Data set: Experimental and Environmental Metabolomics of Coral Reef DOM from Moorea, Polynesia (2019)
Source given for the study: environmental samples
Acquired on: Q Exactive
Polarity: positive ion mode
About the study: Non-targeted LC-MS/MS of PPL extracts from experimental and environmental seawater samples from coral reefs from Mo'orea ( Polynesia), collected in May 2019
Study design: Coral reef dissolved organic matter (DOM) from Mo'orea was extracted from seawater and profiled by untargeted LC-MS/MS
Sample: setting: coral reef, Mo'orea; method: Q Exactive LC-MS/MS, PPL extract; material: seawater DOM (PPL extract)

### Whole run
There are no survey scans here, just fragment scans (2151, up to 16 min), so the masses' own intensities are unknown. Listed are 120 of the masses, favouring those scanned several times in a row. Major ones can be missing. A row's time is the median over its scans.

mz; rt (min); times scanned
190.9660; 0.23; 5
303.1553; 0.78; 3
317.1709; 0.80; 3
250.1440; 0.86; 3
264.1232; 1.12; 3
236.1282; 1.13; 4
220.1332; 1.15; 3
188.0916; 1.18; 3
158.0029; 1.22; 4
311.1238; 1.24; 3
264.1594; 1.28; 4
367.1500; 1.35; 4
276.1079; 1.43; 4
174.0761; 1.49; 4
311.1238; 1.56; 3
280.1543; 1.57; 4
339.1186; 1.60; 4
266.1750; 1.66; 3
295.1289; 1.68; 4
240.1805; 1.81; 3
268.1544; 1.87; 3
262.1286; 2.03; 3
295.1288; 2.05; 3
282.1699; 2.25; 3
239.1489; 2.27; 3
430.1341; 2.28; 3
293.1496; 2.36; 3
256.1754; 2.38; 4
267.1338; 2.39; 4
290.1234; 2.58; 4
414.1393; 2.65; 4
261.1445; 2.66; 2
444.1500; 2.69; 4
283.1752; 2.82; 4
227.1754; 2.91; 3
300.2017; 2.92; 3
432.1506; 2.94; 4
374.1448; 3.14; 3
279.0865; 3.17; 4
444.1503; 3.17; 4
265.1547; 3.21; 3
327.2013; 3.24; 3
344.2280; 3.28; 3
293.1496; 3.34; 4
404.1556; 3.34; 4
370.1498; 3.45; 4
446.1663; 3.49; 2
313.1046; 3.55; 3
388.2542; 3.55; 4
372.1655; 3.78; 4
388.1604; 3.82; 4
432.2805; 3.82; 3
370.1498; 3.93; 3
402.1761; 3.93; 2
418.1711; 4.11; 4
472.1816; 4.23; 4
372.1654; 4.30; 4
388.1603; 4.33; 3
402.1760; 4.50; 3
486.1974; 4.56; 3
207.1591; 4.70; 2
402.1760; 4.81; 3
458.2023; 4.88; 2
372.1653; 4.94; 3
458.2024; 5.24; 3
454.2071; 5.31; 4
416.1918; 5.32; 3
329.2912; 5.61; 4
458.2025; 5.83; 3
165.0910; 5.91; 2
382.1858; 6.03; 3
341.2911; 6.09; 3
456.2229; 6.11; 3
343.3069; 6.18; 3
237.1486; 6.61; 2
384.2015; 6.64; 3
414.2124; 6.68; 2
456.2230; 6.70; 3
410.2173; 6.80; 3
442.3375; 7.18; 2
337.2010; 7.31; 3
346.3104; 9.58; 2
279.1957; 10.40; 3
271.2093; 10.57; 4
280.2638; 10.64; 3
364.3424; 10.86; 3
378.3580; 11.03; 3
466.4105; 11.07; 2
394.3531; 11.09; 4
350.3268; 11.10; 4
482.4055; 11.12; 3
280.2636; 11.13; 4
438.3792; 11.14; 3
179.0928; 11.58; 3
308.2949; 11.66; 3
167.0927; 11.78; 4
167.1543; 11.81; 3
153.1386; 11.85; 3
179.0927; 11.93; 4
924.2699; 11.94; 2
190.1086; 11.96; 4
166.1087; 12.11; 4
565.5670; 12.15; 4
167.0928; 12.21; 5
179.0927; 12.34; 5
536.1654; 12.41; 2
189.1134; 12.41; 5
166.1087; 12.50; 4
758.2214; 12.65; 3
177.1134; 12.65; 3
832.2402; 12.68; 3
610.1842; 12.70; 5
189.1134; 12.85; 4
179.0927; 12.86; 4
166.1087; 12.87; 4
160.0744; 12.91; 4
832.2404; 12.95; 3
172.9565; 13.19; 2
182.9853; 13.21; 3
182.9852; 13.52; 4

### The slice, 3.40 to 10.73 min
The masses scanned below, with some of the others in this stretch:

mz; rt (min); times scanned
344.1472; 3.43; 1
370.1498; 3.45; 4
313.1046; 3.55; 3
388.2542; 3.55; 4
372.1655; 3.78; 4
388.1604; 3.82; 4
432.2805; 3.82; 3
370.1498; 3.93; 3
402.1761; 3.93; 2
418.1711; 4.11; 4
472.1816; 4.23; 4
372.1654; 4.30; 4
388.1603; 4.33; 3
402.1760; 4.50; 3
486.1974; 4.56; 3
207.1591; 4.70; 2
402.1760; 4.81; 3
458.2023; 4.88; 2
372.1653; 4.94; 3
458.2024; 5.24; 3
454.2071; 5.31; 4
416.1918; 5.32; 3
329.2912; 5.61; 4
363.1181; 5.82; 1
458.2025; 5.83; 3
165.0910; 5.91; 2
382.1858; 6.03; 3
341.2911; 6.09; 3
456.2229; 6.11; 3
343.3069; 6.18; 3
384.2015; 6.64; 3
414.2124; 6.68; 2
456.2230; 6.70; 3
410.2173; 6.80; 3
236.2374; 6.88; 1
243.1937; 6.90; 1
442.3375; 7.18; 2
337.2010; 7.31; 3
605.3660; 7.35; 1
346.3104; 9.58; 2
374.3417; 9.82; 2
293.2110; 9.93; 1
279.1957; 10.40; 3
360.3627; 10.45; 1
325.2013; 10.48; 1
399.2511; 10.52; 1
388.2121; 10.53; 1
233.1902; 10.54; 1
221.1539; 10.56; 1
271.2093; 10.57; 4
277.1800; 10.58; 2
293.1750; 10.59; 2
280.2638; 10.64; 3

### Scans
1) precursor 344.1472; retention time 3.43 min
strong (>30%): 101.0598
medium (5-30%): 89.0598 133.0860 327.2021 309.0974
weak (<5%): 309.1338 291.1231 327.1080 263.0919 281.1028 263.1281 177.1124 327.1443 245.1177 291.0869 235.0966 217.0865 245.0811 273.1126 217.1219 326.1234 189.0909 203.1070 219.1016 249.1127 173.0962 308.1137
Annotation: Tentative composition C17H23NNaO5+. Another ion of the same compound would help confirm this.
Assigned peaks:
101.0598: C5H9O2+

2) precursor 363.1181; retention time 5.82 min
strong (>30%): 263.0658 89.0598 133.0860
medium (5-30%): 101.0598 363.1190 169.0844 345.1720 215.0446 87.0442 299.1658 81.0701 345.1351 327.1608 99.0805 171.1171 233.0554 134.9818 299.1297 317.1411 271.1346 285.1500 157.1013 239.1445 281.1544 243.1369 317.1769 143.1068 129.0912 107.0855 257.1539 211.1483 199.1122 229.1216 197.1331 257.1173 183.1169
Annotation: Reads as metal adduct ion.

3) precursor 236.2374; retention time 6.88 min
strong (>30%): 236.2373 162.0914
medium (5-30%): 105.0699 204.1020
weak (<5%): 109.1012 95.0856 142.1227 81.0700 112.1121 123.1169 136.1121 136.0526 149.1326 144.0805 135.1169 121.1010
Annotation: Tentative composition C16H30N+. This spectrum alone may not be enough to confirm it.

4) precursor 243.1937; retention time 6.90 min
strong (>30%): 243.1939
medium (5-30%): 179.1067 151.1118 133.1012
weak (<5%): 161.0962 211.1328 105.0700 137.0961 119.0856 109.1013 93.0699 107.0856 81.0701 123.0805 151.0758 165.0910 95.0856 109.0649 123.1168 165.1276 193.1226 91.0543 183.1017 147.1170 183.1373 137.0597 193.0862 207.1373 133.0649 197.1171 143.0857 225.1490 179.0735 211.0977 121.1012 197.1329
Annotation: Small ions: 123.1168 C9H15+, 109.1013 C8H13+, 95.0856 C7H11+. Formula: undetermined. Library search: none.

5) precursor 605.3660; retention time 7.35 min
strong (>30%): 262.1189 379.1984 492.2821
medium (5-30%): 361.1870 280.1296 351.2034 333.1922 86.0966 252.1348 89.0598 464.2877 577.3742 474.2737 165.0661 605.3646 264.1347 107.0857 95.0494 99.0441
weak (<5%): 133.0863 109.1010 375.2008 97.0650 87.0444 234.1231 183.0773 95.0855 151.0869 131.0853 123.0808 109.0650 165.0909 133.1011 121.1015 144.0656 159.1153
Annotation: Ion C30H49N6O7+, likely [M+H]+ of C30H48N6O7; structure open.
Assigned peaks:
605.3646: C30H49N6O7+ (precursor)
492.2821: C24H38N5O6+
464.2877: C23H38N5O5+
379.1984: C18H27N4O5+
361.1870: C18H25N4O4+
351.2034: C17H27N4O4+
280.1296: C13H18N3O4+
264.1347: C13H18N3O3+
262.1189: C13H16N3O3+
252.1348: C12H18N3O3+
234.1231: C12H16N3O2+
183.0773: C8H11N2O3+
165.0661: C8H9N2O2+
151.0869: C8H11N2O+
131.0853: C10H11+
109.1010: C8H13+
107.0857: C8H11+
99.0441: C5H7O2+
97.0650: C6H9O+
95.0855: C7H11+
95.0494: C6H7O+
87.0444: C4H7O2+
86.0966: C5H12N+

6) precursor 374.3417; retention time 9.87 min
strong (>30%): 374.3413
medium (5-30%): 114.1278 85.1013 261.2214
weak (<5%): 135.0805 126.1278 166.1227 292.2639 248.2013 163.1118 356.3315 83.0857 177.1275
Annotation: Ion C25H44NO+, likely [M+H]+ of C25H43NO; structure open.
Assigned peaks:
374.3413: C25H44NO+ (precursor)
356.3315: C25H42N+ loss of H2O
292.2639: C19H34NO+ loss of C6H10
261.2214: C18H29O+
248.2013: C16H26NO+
177.1275: C12H17O+
166.1227: C10H16NO+
163.1118: C11H15O+
135.0805: C9H11O+
126.1278: C8H16N+
114.1278: C7H16N+
85.1013: C6H13+
83.0857: C6H11+

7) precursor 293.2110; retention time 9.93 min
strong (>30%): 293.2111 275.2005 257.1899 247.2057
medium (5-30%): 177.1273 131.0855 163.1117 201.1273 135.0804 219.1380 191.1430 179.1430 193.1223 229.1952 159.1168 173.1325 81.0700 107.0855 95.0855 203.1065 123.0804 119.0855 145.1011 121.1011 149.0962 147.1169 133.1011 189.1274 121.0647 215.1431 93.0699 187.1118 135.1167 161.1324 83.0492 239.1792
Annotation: Ion C18H29O3+, likely [M+H]+ of C18H28O3; structure open.
Assigned peaks:
293.2111: C18H29O3+ (precursor)
275.2005: C18H27O2+ loss of H2O
257.1899: C18H25O+ loss of 2 H2O
247.2057: C17H27O+ loss of CH2O2
239.1792: C18H23+ loss of 3 H2O
229.1952: C17H25+ loss of CH2O2 + H2O
219.1380: C14H19O2+ loss of C4H10O
215.1431: C15H19O+
193.1223: C12H17O2+
191.1430: C13H19O+
189.1274: C13H17O+
179.1430: C12H19O+
177.1273: C12H17O+
173.1325: C13H17+
163.1117: C11H15O+
161.1324: C12H17+
159.1168: C12H15+
149.0962: C10H13O+
147.1169: C11H15+
145.1011: C11H13+
135.1167: C10H15+
135.0804: C9H11O+
133.1011: C10H13+
131.0855: C10H11+
123.0804: C8H11O+
121.1011: C9H13+
121.0647: C8H9O+
119.0855: C9H11+
107.0855: C8H11+
95.0855: C7H11+
93.0699: C7H9+
83.0492: C5H7O+
81.0700: C6H9+

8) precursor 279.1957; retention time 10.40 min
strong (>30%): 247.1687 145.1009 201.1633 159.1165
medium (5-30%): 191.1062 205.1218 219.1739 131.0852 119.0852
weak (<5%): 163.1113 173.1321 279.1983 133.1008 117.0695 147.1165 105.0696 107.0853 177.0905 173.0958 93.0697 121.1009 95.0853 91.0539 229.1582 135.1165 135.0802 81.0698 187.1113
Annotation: Ion formula C17H27O3+; adduct and structure open.
Assigned peaks:
279.1983: C17H27O3+ (precursor)
247.1687: C16H23O2+ loss of CH4O
219.1739: C15H23O+ loss of C2H4O2
205.1218: C13H17O2+ loss of C4H10O
201.1633: C15H21+ loss of C2H6O3
191.1062: C12H15O2+ loss of C5H12O
163.1113: C11H15O+
159.1165: C12H15+
145.1009: C11H13+
131.0852: C10H11+
119.0852: C9H11+

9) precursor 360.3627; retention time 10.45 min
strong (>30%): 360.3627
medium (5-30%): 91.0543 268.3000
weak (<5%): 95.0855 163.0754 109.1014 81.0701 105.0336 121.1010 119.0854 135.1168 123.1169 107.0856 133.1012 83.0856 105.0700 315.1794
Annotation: Ion formula C25H46N+; adduct and structure open. Class: Benzene and substituted derivatives.
Assigned peaks:
360.3627: C25H46N+ (precursor)
268.3000: C18H38N+ loss of C7H8
95.0855: C7H11+
91.0543: C7H7+

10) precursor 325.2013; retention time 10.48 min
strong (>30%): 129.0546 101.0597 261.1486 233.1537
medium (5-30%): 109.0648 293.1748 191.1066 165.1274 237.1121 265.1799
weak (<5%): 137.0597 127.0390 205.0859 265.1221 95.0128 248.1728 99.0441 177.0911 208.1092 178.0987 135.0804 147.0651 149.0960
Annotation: Ion C18H29O5+, likely [M+H]+ of C18H28O5; structure open.
Assigned peaks:
293.1748: C17H25O4+ loss of CH4O
265.1799: C16H25O3+ loss of C2H4O2
261.1486: C16H21O3+
237.1121: C13H17O4+ loss of C5H12O
233.1537: C15H21O2+ loss of C3H8O3
191.1066: C12H15O2+
165.1274: C11H17O+
137.0597: C8H9O2+
129.0546: C6H9O3+
109.0648: C7H9O+
101.0597: C5H9O2+

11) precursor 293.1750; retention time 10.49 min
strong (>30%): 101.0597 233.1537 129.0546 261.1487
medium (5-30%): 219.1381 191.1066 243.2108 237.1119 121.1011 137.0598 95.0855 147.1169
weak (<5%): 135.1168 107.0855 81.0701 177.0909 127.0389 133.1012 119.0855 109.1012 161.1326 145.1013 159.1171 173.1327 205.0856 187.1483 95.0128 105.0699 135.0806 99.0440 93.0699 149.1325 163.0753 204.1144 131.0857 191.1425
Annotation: Ion C17H25O4+, likely [M+H]+ of C17H24O4; structure open.
Assigned peaks:
261.1487: C16H21O3+ loss of CH4O
237.1119: C13H17O4+ loss of C4H8
233.1537: C15H21O2+ loss of C2H4O2
219.1381: C14H19O2+ loss of C3H6O2
191.1066: C12H15O2+
177.0909: C11H13O2+
147.1169: C11H15+
137.0598: C8H9O2+
135.1168: C10H15+
133.1012: C10H13+
129.0546: C6H9O3+
127.0389: C6H7O3+
121.1011: C9H13+
107.0855: C8H11+
101.0597: C5H9O2+
95.0855: C7H11+
81.0701: C6H9+
Structure candidates for C17H24O4 [M+H]+, most likely first:
COC(=O)CCCC(=O)c1cc(C(C)C)c(OC)cc1C, p=0.11
methyl 5-(4-ethoxy-2,3,6-trimethylphenyl)-5-oxopentanoate, CCOc1cc(C)c(C(=O)CCCC(=O)OC)c(C)c1C, p=0.06
not listed, p=0.83

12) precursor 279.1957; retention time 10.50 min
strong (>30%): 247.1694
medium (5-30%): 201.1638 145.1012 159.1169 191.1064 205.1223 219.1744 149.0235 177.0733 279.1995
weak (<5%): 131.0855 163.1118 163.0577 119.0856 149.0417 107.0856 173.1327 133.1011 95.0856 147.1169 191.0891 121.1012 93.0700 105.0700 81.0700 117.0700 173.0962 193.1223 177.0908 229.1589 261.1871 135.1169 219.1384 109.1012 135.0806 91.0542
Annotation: Ion formula C17H27O3+; adduct and structure open.
Assigned peaks:
247.1694: C16H23O2+ loss of CH4O
219.1744: C15H23O+ loss of C2H4O2
205.1223: C13H17O2+ loss of C4H10O
201.1638: C15H21+ loss of C2H6O3
191.1064: C12H15O2+ loss of C5H12O
163.1118: C11H15O+
159.1169: C12H15+
145.1012: C11H13+
131.0855: C10H11+

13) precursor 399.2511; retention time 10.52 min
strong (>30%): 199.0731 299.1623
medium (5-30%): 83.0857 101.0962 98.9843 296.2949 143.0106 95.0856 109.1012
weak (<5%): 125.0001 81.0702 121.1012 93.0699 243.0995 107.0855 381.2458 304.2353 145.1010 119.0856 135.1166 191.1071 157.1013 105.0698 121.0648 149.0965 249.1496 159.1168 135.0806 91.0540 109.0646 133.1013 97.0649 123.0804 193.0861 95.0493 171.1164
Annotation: [M+H]+ of C18H39O7P. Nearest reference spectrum Tri(butoxyethyl)phosphate, CCCCOCCOP(=O)(OCCOCCCC)OCCOCCCC; the fit is partial, so an isomer is as likely. (Organic acids and derivatives > Organic phosphoric acids and derivatives).
Assigned peaks:
299.1623: C12H28O6P+
243.0995: C8H20O6P+
199.0731: C6H16O5P+
143.0106: C2H8O5P+
125.0001: C2H6O4P+
101.0962: C6H13O+
98.9843: H4O4P+
83.0857: C6H11+

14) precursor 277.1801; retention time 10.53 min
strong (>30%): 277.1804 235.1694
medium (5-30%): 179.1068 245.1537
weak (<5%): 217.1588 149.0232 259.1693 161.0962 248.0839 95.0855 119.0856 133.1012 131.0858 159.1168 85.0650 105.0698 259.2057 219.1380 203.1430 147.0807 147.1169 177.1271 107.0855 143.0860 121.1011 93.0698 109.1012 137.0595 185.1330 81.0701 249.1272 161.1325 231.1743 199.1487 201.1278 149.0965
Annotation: Ion formula C17H25O3+; adduct and structure open.
Assigned peaks:
277.1804: C17H25O3+ (precursor)
245.1537: C16H21O2+ loss of CH4O
235.1694: C15H23O2+ loss of C2H2O
179.1068: C11H15O2+ loss of C6H10O

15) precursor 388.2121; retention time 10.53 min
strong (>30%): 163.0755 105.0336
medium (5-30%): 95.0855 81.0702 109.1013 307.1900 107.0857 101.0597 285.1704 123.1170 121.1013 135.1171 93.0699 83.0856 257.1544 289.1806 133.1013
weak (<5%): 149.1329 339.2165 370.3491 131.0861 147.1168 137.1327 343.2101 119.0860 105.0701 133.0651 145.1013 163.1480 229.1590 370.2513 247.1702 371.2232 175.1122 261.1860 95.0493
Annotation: Ion formula C22H30NO5+; adduct and structure open.
Assigned peaks:
307.1900: C18H27O4+ loss of C4H3NO
289.1806: C18H25O3+ loss of C4H5NO2
285.1704: C15H25O5+
257.1544: C17H21O2+
163.0755: C10H11O2+
149.1329: C11H17+
135.1171: C10H15+
133.1013: C10H13+
131.0861: C10H11+
123.1170: C9H15+
121.1013: C9H13+
109.1013: C8H13+
107.0857: C8H11+
105.0336: C7H5O+
101.0597: C5H9O2+
95.0855: C7H11+
93.0699: C7H9+
83.0856: C6H11+
81.0702: C6H9+

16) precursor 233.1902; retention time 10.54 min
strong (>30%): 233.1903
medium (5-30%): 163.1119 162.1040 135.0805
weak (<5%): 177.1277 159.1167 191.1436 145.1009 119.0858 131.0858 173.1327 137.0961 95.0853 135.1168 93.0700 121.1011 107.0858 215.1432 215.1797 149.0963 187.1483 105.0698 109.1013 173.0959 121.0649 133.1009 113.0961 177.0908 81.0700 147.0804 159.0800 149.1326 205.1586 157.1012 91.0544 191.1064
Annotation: Ion formula C16H25O+; adduct and structure open.
Assigned peaks:
233.1903: C16H25O+ (precursor)
215.1797: C16H23+ loss of H2O
205.1586: C14H21O+ loss of C2H4
191.1436: C13H19O+ loss of C3H6
187.1483: C14H19+ loss of C2H6O
177.1277: C12H17O+ loss of C4H8
173.1327: C13H17+ loss of C3H8O
163.1119: C11H15O+ loss of C5H10
162.1040: C11H14O+•
159.1167: C12H15+ loss of C4H10O
149.1326: C11H17+ loss of C5H8O
149.0963: C10H13O+ loss of C6H12
147.0804: C10H11O+ loss of C6H14
145.1009: C11H13+ loss of C5H12O
137.0961: C9H13O+ loss of C7H12
135.1168: C10H15+ loss of C6H10O
135.0805: C9H11O+ loss of C7H14
133.1009: C10H13+
131.0858: C10H11+
121.1011: C9H13+
121.0649: C8H9O+
119.0858: C9H11+
113.0961: C7H13O+
109.1013: C8H13+
107.0858: C8H11+
105.0698: C8H9+
95.0853: C7H11+
93.0700: C7H9+
91.0544: C7H7+
81.0700: C6H9+

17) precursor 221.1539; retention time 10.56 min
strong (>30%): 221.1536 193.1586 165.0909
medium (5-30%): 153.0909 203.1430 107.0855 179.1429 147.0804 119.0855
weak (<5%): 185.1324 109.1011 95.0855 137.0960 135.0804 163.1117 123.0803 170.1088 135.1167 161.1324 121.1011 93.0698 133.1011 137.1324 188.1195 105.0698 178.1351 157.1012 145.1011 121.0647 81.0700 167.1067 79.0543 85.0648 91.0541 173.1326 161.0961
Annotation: Ion formula C14H21O2+; adduct and structure open.
Assigned peaks:
221.1536: C14H21O2+ (precursor)
203.1430: C14H19O+ loss of H2O
193.1586: C13H21O+ loss of CO
185.1324: C14H17+ loss of 2 H2O
179.1429: C12H19O+ loss of C2H2O
165.0909: C10H13O2+ loss of C4H8
163.1117: C11H15O+ loss of C3H6O
161.1324: C12H17+ loss of C2H4O2
153.0909: C9H13O2+ loss of C5H8
147.0804: C10H11O+ loss of C4H10O
137.0960: C9H13O+ loss of C5H8O
135.1167: C10H15+ loss of C4H6O2
135.0804: C9H11O+ loss of C5H10O
133.1011: C10H13+ loss of C4H8O2
123.0803: C8H11O+ loss of C6H10O
121.1011: C9H13+
119.0855: C9H11+
109.1011: C8H13+
107.0855: C8H11+
95.0855: C7H11+
93.0698: C7H9+

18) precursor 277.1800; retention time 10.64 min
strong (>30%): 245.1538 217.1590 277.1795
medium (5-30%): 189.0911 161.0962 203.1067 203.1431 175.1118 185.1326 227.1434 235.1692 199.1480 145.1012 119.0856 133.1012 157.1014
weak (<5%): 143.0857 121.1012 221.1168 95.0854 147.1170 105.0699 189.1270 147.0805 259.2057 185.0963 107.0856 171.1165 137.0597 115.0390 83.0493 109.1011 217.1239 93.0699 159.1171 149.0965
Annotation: Ion formula C17H25O3+; adduct and structure open.
Assigned peaks:
277.1795: C17H25O3+ (precursor)
245.1538: C16H21O2+ loss of CH4O
235.1692: C15H23O2+ loss of C2H2O
227.1434: C16H19O+
221.1168: C13H17O3+ loss of C4H8
217.1590: C15H21O+ loss of C2H4O2
203.1431: C14H19O+ loss of C3H6O2
203.1067: C13H15O2+ loss of C4H10O
199.1480: C15H19+ loss of C2H6O3
189.1270: C13H17O+ loss of C4H8O2
189.0911: C12H13O2+ loss of C5H12O
185.1326: C14H17+ loss of C3H8O3
175.1118: C12H15O+
161.0962: C11H13O+
157.1014: C12H13+
147.1170: C11H15+
147.0805: C10H11O+
145.1012: C11H13+
143.0857: C11H11+
133.1012: C10H13+
121.1012: C9H13+
119.0856: C9H11+
105.0699: C8H9+
95.0854: C7H11+

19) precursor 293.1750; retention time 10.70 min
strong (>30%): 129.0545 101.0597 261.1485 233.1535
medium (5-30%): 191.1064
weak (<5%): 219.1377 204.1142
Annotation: Ion C17H25O4+, likely [M+H]+ of C17H24O4; structure open.
Assigned peaks:
261.1485: C16H21O3+ loss of CH4O
233.1535: C15H21O2+ loss of C2H4O2
191.1064: C12H15O2+
129.0545: C6H9O3+
101.0597: C5H9O2+
Structure candidates for C17H24O4 [M+H]+, most likely first:
COC(=O)CCCC(=O)c1cc(C(C)C)c(OC)cc1C, p=0.11
methyl 5-(4-ethoxy-2,3,6-trimethylphenyl)-5-oxopentanoate, CCOc1cc(C)c(C(=O)CCCC(=O)OC)c(C)c1C, p=0.06
not listed, p=0.83

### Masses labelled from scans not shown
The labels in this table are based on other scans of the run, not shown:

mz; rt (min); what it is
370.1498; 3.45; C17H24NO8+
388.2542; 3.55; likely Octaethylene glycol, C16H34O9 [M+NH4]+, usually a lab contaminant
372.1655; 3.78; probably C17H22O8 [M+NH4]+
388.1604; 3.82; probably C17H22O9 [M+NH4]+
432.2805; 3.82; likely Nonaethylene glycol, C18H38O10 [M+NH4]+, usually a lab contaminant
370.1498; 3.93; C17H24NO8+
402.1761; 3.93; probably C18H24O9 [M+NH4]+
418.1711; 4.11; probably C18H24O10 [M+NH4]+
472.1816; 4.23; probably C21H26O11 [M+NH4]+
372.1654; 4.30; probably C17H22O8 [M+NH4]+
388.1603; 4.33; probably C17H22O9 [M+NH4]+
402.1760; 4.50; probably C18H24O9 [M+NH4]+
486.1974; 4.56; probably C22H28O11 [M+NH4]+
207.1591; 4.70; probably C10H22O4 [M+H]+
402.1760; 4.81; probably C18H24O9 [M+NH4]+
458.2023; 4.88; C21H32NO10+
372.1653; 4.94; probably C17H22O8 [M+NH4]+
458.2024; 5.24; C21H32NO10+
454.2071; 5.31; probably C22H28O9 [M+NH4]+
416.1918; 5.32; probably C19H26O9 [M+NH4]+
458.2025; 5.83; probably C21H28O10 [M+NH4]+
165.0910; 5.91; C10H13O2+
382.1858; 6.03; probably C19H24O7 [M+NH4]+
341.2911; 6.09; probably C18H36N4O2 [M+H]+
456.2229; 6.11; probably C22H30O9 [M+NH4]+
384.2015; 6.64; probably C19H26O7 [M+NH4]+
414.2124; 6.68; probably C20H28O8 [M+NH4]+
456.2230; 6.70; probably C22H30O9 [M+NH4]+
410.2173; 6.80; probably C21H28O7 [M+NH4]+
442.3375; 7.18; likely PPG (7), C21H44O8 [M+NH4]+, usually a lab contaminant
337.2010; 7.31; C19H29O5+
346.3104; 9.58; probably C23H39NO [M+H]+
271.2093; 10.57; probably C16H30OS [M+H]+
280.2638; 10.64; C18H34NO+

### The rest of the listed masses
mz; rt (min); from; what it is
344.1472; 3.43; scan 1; tentatively C17H23NNaO5+
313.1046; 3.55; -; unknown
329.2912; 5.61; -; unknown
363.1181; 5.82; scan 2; probably a metal adduct ion
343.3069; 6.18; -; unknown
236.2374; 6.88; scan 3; tentatively C16H30N+
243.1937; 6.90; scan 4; unknown
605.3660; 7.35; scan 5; probably C30H48N6O7 [M+H]+
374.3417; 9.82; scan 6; probably C25H43NO [M+H]+
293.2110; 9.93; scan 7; probably C18H28O3 [M+H]+
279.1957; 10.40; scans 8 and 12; C17H27O3+
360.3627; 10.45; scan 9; C25H46N+
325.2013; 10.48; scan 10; probably C18H28O5 [M+H]+
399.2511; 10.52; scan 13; tentatively Tri(butoxyethyl)phosphate or an isomer, C18H39O7P [M+H]+, usually a lab contaminant
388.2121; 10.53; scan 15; C22H30NO5+
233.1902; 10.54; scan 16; C16H25O+
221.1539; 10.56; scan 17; C14H21O2+
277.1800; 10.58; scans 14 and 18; C17H25O3+
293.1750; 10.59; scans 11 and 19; probably C17H24O4 [M+H]+